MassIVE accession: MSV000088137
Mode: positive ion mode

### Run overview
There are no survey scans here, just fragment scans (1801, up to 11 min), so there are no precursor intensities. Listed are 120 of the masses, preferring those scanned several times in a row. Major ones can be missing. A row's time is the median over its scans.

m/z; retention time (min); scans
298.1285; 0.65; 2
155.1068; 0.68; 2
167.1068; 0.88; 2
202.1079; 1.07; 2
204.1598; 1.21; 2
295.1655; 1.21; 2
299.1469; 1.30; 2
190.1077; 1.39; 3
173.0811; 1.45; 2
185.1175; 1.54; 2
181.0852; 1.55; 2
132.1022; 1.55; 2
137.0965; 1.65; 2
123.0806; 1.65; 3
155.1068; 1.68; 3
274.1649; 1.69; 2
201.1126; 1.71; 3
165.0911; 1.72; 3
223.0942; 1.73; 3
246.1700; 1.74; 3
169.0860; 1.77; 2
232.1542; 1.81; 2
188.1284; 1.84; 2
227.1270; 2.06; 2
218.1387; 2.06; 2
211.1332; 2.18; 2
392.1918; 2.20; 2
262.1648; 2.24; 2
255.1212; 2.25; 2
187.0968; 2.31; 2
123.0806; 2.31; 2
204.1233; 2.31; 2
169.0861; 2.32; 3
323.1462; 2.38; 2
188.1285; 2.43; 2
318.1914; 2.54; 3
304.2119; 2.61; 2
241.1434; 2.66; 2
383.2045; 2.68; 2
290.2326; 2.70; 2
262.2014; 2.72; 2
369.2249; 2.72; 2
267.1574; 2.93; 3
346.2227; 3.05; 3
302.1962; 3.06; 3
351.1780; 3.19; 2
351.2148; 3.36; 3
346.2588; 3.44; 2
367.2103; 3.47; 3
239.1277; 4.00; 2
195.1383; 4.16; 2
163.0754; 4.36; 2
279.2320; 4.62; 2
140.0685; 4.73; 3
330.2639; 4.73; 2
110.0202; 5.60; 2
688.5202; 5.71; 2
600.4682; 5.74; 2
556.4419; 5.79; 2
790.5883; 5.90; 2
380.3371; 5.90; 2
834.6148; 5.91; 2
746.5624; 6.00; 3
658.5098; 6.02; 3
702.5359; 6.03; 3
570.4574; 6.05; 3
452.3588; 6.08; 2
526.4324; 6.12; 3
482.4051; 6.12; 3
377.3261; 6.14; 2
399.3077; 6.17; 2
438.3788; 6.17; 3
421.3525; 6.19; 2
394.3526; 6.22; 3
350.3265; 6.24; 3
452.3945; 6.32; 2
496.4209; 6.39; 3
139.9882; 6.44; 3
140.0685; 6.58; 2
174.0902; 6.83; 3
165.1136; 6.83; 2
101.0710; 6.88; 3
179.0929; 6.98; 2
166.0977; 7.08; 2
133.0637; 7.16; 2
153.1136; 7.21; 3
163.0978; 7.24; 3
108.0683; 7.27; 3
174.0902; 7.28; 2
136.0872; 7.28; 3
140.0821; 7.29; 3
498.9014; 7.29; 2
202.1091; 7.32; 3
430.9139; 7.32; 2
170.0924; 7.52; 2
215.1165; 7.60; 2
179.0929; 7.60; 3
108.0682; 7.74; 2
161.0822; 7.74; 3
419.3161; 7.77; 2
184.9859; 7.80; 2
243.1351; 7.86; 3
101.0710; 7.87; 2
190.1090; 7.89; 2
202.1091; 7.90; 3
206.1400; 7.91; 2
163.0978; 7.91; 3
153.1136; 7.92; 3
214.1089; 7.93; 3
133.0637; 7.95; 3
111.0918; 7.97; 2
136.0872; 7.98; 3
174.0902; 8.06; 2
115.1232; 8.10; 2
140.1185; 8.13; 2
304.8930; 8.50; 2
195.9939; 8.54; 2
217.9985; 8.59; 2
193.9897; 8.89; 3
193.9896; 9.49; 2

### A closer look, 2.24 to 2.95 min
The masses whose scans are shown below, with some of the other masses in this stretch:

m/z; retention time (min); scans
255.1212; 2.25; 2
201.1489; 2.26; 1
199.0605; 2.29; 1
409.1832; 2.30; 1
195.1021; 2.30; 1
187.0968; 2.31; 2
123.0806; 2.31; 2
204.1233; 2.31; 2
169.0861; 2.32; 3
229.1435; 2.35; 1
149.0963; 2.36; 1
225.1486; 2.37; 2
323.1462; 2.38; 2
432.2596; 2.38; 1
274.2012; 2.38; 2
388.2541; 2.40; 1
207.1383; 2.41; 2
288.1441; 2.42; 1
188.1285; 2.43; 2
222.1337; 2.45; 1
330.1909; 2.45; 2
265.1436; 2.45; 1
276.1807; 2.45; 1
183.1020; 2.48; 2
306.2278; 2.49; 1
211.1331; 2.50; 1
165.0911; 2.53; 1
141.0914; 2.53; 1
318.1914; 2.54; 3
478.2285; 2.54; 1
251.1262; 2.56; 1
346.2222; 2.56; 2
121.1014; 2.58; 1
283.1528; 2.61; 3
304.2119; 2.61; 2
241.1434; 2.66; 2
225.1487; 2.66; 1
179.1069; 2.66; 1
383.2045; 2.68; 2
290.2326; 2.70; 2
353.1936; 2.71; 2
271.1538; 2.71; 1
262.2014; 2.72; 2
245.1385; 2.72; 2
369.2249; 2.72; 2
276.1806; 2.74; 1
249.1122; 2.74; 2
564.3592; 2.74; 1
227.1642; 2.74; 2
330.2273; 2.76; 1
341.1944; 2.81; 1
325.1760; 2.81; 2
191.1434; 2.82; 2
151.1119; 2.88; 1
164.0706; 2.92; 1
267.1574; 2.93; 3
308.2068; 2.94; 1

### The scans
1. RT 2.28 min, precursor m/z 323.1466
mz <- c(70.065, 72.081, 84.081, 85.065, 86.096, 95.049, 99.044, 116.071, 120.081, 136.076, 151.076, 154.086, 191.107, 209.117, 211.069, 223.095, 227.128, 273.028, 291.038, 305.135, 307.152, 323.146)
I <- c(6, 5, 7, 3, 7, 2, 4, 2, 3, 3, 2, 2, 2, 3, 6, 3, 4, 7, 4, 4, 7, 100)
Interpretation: Mass differences fit H2O to 305.135. Tentative composition C13H19N6O4+. A better scan would help confirm this.
Ranked candidates for C13H18N6O4 [M+H]+:
- CCN(CC)CCNc1n[n+]([O-])c2cc([N+](=O)[O-])ccc2[n+]1[O-]: 0.27
- not listed: 0.73

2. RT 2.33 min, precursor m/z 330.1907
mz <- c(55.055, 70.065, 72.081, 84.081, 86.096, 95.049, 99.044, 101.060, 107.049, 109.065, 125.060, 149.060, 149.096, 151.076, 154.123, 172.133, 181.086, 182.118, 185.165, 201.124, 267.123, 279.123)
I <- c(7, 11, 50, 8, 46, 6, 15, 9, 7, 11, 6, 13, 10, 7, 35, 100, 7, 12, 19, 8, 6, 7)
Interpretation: Low-mass fragments fit 172.133 C9H18NO2+, 154.123 C9H16NO+, 99.044 C5H7O2+, 86.096 C5H12N+, 72.081 C4H10N+. Often a marker: 86.096 (leucine or isoleucine immonium); isomers are possible. Tentative formulas, best first: C16H28NO6+ 0.45.

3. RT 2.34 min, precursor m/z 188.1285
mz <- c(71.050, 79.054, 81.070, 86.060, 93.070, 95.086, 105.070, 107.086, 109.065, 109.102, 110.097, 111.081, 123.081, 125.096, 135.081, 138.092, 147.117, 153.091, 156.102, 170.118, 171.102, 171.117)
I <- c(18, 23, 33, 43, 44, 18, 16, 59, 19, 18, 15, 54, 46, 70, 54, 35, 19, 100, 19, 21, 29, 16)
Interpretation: Fragment formulas: 153.091 C9H13O2+, 135.081 C9H11O+, 125.096 C8H13O+, 123.081 C8H11O+, 111.081 C7H11O+, 107.086 C8H11+. The ion is C9H18NO3+.

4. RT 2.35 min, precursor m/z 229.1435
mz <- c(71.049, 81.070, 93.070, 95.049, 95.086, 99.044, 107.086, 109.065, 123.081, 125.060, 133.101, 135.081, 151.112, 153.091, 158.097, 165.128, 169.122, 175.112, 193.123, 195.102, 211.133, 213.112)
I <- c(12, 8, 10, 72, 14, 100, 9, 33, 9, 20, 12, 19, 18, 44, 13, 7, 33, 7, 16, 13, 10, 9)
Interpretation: Peaks explained: 153.091 C9H13O2+, 99.044 C5H7O2+, 95.049 C6H7O+. Likely formula C12H20O4 ([M+H]+, ion C12H21O4+).

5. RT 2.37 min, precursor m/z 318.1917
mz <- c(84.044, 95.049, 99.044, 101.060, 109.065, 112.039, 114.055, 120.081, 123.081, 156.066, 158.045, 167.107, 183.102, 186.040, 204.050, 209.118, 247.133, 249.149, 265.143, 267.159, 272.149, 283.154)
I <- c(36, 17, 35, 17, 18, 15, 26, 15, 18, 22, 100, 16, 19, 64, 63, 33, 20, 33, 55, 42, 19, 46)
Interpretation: Mass differences fit H2O + NH3 to 283.154, C2H6O to 272.149. Assigned product ions: 283.154 C15H23O5+, 265.143 C15H21O4+, 209.118 C12H17O3+, 204.050 C7H10NO6+, 158.045 C6H8NO4+, 99.044 C5H7O2+. Tentative composition C15H28NO6+.

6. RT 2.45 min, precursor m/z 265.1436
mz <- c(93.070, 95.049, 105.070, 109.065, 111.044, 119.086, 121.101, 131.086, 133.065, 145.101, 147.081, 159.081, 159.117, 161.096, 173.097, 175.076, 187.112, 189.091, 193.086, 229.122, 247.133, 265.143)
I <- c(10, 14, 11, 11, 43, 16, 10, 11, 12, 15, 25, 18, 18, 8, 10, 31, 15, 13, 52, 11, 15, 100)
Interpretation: Peaks explained: 193.086 C11H13O3+, 175.076 C11H11O2+, 147.081 C10H11O+, 111.044 C6H7O2+. The ion is C15H21O4+.

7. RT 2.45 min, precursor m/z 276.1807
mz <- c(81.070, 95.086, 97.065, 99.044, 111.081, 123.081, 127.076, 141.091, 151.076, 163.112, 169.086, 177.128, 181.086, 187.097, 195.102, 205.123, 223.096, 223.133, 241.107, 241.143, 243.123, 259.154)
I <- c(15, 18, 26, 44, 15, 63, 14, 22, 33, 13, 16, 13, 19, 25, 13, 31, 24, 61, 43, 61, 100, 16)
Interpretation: Mass differences fit NH3 to 259.154, H2O + NH3 to 241.143. Fragment formulas: 241.143 C13H21O4+, 223.133 C13H19O3+, 205.123 C13H17O2+, 151.076 C9H11O2+, 123.081 C8H11O+, 99.044 C5H7O2+. Likely formula C13H22O5 ([M+NH4]+, ion C13H26NO5+).

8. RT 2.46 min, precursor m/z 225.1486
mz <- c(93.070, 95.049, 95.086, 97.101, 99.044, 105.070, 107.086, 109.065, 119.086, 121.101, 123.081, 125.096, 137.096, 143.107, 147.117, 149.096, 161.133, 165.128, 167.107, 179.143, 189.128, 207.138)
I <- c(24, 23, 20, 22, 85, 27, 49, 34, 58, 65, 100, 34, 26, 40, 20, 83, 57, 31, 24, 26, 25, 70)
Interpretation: Peaks explained: 207.138 C13H19O2+, 149.096 C10H13O+, 123.081 C8H11O+, 99.044 C5H7O2+. The ion is C13H21O3+.

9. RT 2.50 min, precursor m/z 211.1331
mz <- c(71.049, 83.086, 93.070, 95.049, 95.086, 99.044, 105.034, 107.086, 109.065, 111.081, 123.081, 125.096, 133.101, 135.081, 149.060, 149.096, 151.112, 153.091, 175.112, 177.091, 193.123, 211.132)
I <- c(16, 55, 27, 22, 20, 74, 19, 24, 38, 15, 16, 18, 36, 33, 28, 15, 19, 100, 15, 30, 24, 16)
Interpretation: The ion is C12H19O3+.

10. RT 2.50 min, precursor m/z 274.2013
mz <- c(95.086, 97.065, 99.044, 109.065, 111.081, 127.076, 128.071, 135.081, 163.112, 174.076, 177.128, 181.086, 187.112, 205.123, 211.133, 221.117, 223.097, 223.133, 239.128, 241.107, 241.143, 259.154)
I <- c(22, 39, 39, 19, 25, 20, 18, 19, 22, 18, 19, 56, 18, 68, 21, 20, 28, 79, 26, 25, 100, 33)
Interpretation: Tentative composition C14H28NO4+. A better scan would help confirm this. Much of the strong signal is not assigned to this ion.

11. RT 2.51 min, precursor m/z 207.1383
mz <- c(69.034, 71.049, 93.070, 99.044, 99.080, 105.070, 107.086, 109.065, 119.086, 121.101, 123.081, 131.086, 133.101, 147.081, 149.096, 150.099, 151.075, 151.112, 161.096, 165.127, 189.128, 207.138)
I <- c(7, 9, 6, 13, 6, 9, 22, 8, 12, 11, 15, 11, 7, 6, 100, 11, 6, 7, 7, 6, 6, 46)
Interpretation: Fragment formulas: 149.096 C10H13O+, 123.081 C8H11O+, 107.086 C8H11+, 99.044 C5H7O2+. The ion is C13H19O2+.

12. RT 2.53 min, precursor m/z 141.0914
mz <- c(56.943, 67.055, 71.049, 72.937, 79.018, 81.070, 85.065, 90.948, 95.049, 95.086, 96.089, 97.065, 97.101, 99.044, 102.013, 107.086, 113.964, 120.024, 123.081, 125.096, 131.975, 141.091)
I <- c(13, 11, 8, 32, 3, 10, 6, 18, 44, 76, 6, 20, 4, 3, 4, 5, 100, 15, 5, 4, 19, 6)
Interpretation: Mass differences fit CH2O2 to 95.086, C2H6O to 95.049. Peaks explained: 97.065 C6H9O+, 95.086 C7H11+, 95.049 C6H7O+, 67.055 C5H7+. The ion is C8H13O2+. Much of the strong signal is not assigned to this ion.

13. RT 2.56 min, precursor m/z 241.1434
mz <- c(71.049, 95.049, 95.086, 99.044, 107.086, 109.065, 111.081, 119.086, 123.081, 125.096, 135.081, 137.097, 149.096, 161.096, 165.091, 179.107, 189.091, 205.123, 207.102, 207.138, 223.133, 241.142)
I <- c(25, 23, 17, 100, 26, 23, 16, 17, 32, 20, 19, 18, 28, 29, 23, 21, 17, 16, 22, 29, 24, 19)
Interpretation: Assigned ions: 123.081 C8H11O+, 99.044 C5H7O2+. The ion is C13H21O4+.

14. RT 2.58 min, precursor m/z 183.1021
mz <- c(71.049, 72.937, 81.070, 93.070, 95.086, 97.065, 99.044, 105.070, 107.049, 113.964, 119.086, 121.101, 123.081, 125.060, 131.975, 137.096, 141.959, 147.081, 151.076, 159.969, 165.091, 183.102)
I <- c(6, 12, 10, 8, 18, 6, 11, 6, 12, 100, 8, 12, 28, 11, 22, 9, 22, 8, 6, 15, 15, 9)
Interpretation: Mass differences fit H2O to 165.091, C2H4O2 to 123.081. Fragment formulas: 165.091 C10H13O2+, 123.081 C8H11O+, 107.049 C7H7O+, 95.086 C7H11+. Tentative composition C10H15O3+. May be an in-source fragment. Much of the strong signal is not assigned to this ion.

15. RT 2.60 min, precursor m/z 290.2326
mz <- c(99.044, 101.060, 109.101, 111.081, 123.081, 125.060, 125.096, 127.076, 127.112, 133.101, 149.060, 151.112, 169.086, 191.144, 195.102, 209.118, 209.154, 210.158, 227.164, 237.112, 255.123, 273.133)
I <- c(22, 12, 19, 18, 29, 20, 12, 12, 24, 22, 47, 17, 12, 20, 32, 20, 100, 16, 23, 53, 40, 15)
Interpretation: Fragments: 227.164 C13H23O3+, 209.154 C13H21O2+, 133.101 C10H13+, 127.112 C8H15O+, 123.081 C8H11O+, 99.044 C5H7O2+. Tentative composition C15H32NO4+.

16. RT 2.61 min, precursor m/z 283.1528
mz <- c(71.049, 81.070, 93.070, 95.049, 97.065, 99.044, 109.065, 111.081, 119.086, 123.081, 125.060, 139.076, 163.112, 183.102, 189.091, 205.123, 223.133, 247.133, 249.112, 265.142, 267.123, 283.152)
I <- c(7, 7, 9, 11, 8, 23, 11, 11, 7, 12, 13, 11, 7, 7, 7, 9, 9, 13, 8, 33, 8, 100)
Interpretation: Mass differences fit H2O to 265.142, C2H4O2 to 223.133. Low-mass fragments fit 139.076 C8H11O2+, 125.060 C7H9O2+, 123.081 C8H11O+, 99.044 C5H7O2+, 95.049 C6H7O+.

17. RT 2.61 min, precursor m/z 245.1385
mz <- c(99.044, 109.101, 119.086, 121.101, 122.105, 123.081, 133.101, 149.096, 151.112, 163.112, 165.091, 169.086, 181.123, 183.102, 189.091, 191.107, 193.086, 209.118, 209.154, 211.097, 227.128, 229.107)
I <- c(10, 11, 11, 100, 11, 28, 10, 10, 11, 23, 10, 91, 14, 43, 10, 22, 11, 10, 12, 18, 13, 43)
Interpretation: Fragments: 229.107 C11H17O5+, 183.102 C10H15O3+, 169.086 C9H13O3+, 163.112 C11H15O+, 123.081 C8H11O+, 121.101 C9H13+. Likely formula C12H20O5 ([M+H]+, ion C12H21O5+).

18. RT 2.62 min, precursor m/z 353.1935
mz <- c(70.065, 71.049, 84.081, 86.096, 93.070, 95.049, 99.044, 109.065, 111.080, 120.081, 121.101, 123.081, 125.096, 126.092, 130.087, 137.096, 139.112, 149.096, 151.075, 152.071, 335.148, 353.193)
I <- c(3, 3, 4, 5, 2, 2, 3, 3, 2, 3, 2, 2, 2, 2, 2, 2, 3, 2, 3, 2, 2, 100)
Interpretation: Low-mass fragments fit 109.065 C7H9O+, 86.096 C5H12N+, 84.081 C5H10N+, 71.049 C4H7O+, 70.065 C4H8N+. Often a marker: 86.096 (leucine or isoleucine immonium), 84.081 (lysine or pipecolate immonium), 70.065 (proline immonium); isomers are possible.

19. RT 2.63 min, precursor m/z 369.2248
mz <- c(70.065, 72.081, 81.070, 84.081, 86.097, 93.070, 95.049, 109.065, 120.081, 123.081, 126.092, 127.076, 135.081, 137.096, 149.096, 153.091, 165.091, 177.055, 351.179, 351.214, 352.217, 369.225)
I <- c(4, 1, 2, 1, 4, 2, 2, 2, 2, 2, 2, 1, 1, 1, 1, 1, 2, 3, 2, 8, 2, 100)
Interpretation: Mass differences fit H2O to 351.214. Low-mass fragments fit 123.081 C8H11O+, 120.081 C8H10N+, 109.065 C7H9O+, 86.097 C5H12N+, 70.065 C4H8N+. Often a marker: 120.081 (phenylalanine immonium), 86.097 (leucine or isoleucine immonium), 70.065 (proline immonium); isomers are possible.

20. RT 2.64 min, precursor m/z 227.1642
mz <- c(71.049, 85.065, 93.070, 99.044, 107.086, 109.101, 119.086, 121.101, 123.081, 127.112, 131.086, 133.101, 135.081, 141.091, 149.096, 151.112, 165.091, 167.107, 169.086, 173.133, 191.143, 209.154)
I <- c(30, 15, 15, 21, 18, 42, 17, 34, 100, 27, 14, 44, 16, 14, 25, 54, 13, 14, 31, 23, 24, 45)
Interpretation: Peaks explained: 209.154 C13H21O2+, 151.112 C10H15O+, 133.101 C10H13+, 123.081 C8H11O+, 121.101 C9H13+, 109.101 C8H13+. The ion is C13H23O3+.

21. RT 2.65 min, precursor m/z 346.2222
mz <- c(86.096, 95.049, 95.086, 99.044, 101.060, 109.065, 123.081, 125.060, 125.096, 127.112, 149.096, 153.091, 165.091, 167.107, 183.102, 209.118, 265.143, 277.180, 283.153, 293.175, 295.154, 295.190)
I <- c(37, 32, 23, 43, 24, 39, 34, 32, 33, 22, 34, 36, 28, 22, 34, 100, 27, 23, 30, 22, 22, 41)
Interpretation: Assigned ions: 183.102 C10H15O3+, 153.091 C9H13O2+, 149.096 C10H13O+, 123.081 C8H11O+, 109.065 C7H9O+, 99.044 C5H7O2+. Tentative composition C17H32NO6+.

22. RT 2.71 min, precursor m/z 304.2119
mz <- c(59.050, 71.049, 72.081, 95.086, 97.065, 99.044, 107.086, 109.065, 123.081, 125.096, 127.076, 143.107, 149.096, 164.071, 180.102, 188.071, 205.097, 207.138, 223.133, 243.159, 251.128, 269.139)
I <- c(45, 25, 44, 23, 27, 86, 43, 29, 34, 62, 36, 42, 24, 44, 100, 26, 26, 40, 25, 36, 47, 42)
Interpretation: Tentative composition C15H30NO5+. A better scan would help confirm this.

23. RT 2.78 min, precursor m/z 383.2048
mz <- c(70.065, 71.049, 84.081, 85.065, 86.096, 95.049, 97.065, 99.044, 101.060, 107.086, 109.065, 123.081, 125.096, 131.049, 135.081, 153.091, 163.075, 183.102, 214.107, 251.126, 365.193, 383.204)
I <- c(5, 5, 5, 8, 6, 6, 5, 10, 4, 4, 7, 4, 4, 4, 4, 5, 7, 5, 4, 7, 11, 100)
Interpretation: Mass differences fit H2O to 365.193. Low-mass fragments fit 109.065 C7H9O+, 99.044 C5H7O2+, 95.049 C6H7O+, 86.096 C5H12N+, 85.065 C5H9O+. Often a marker: 86.096 (leucine or isoleucine immonium); isomers are possible.

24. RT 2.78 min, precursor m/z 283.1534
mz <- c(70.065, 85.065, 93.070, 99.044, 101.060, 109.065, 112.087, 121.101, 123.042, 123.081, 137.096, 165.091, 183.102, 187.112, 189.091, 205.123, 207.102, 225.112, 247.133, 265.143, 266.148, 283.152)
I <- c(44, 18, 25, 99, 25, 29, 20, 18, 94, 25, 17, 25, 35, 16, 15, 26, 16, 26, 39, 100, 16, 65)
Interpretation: Mass differences fit H2O to 265.143, 2 H2O to 247.133, C6H10O4 to 137.096, C6H10O5 to 121.101. Low-mass fragments fit 165.091 C10H13O2+, 109.065 C7H9O+, 101.060 C5H9O2+, 99.044 C5H7O2+, 70.065 C4H8N+. Often a marker: 70.065 (proline immonium); isomers are possible.

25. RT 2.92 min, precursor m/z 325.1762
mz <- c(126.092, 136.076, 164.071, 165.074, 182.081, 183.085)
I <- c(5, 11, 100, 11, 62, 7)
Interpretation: Tentative composition C16H25N2O5+. This ion alone may not settle the call.

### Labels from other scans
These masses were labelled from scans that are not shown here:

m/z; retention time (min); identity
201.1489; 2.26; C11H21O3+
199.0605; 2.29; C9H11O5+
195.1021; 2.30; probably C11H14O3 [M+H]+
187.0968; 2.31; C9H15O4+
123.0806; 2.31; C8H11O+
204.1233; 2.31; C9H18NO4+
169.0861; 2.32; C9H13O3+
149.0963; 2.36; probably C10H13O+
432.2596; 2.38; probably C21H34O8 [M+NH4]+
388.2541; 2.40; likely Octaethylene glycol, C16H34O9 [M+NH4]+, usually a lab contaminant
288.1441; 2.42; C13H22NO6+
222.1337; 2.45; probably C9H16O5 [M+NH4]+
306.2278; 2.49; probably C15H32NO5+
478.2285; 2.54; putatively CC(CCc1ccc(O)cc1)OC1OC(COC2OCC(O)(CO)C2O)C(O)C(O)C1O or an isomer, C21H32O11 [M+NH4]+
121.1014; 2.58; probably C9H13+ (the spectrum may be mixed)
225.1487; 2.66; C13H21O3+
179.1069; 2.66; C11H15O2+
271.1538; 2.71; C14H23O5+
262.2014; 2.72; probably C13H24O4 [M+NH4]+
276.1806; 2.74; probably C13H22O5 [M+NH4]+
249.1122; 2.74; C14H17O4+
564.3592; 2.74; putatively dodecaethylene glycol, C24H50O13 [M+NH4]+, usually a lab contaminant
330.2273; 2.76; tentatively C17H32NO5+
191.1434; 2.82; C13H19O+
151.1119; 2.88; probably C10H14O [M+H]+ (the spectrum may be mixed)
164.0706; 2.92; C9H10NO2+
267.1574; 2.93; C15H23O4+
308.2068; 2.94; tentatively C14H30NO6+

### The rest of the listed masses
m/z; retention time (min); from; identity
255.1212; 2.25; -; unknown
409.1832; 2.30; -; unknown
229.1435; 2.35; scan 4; probably C12H20O4 [M+H]+
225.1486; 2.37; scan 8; C13H21O3+
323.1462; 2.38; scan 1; tentatively C13H19N6O4+
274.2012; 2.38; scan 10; tentatively C14H28NO4+ (the spectrum may be mixed)
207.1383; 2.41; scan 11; C13H19O2+
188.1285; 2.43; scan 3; C9H18NO3+
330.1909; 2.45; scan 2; unknown
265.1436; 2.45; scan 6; C15H21O4+
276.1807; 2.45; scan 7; probably C13H22O5 [M+NH4]+
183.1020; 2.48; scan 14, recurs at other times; tentatively C10H15O3+ (the spectrum may be mixed) (perhaps background, or a peak's tail)
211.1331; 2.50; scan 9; C12H19O3+
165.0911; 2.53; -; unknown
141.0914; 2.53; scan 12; probably C8H13O2+ (the spectrum may be mixed)
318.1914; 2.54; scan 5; tentatively C15H28NO6+
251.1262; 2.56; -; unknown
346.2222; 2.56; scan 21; tentatively C17H32NO6+
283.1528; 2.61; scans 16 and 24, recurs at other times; unknown (perhaps background, or a peak's tail)
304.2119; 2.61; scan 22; tentatively C15H30NO5+
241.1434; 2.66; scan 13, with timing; probably [M+H-H2O]+ of the molecule that gives 276.1806 (C13H22O5)
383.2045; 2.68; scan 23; unknown
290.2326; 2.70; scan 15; tentatively C15H32NO4+
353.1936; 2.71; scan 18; unknown
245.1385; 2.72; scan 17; probably C12H20O5 [M+H]+
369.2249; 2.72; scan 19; unknown
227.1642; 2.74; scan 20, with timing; probably [M+H-H2O]+ of the molecule that gives 262.2014 (C13H24O4)
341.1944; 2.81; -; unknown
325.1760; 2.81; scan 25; tentatively C16H25N2O5+

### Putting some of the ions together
- At 2.72 min, 2 masses probably come from one molecule, C13H24O4: 262.2014 [M+NH4]+ and 227.1642 [M+H-H2O]+.
- At 2.74 min, 2 masses probably come from one molecule, C13H22O5: 276.1806 [M+NH4]+ and 241.1434 [M+H-H2O]+.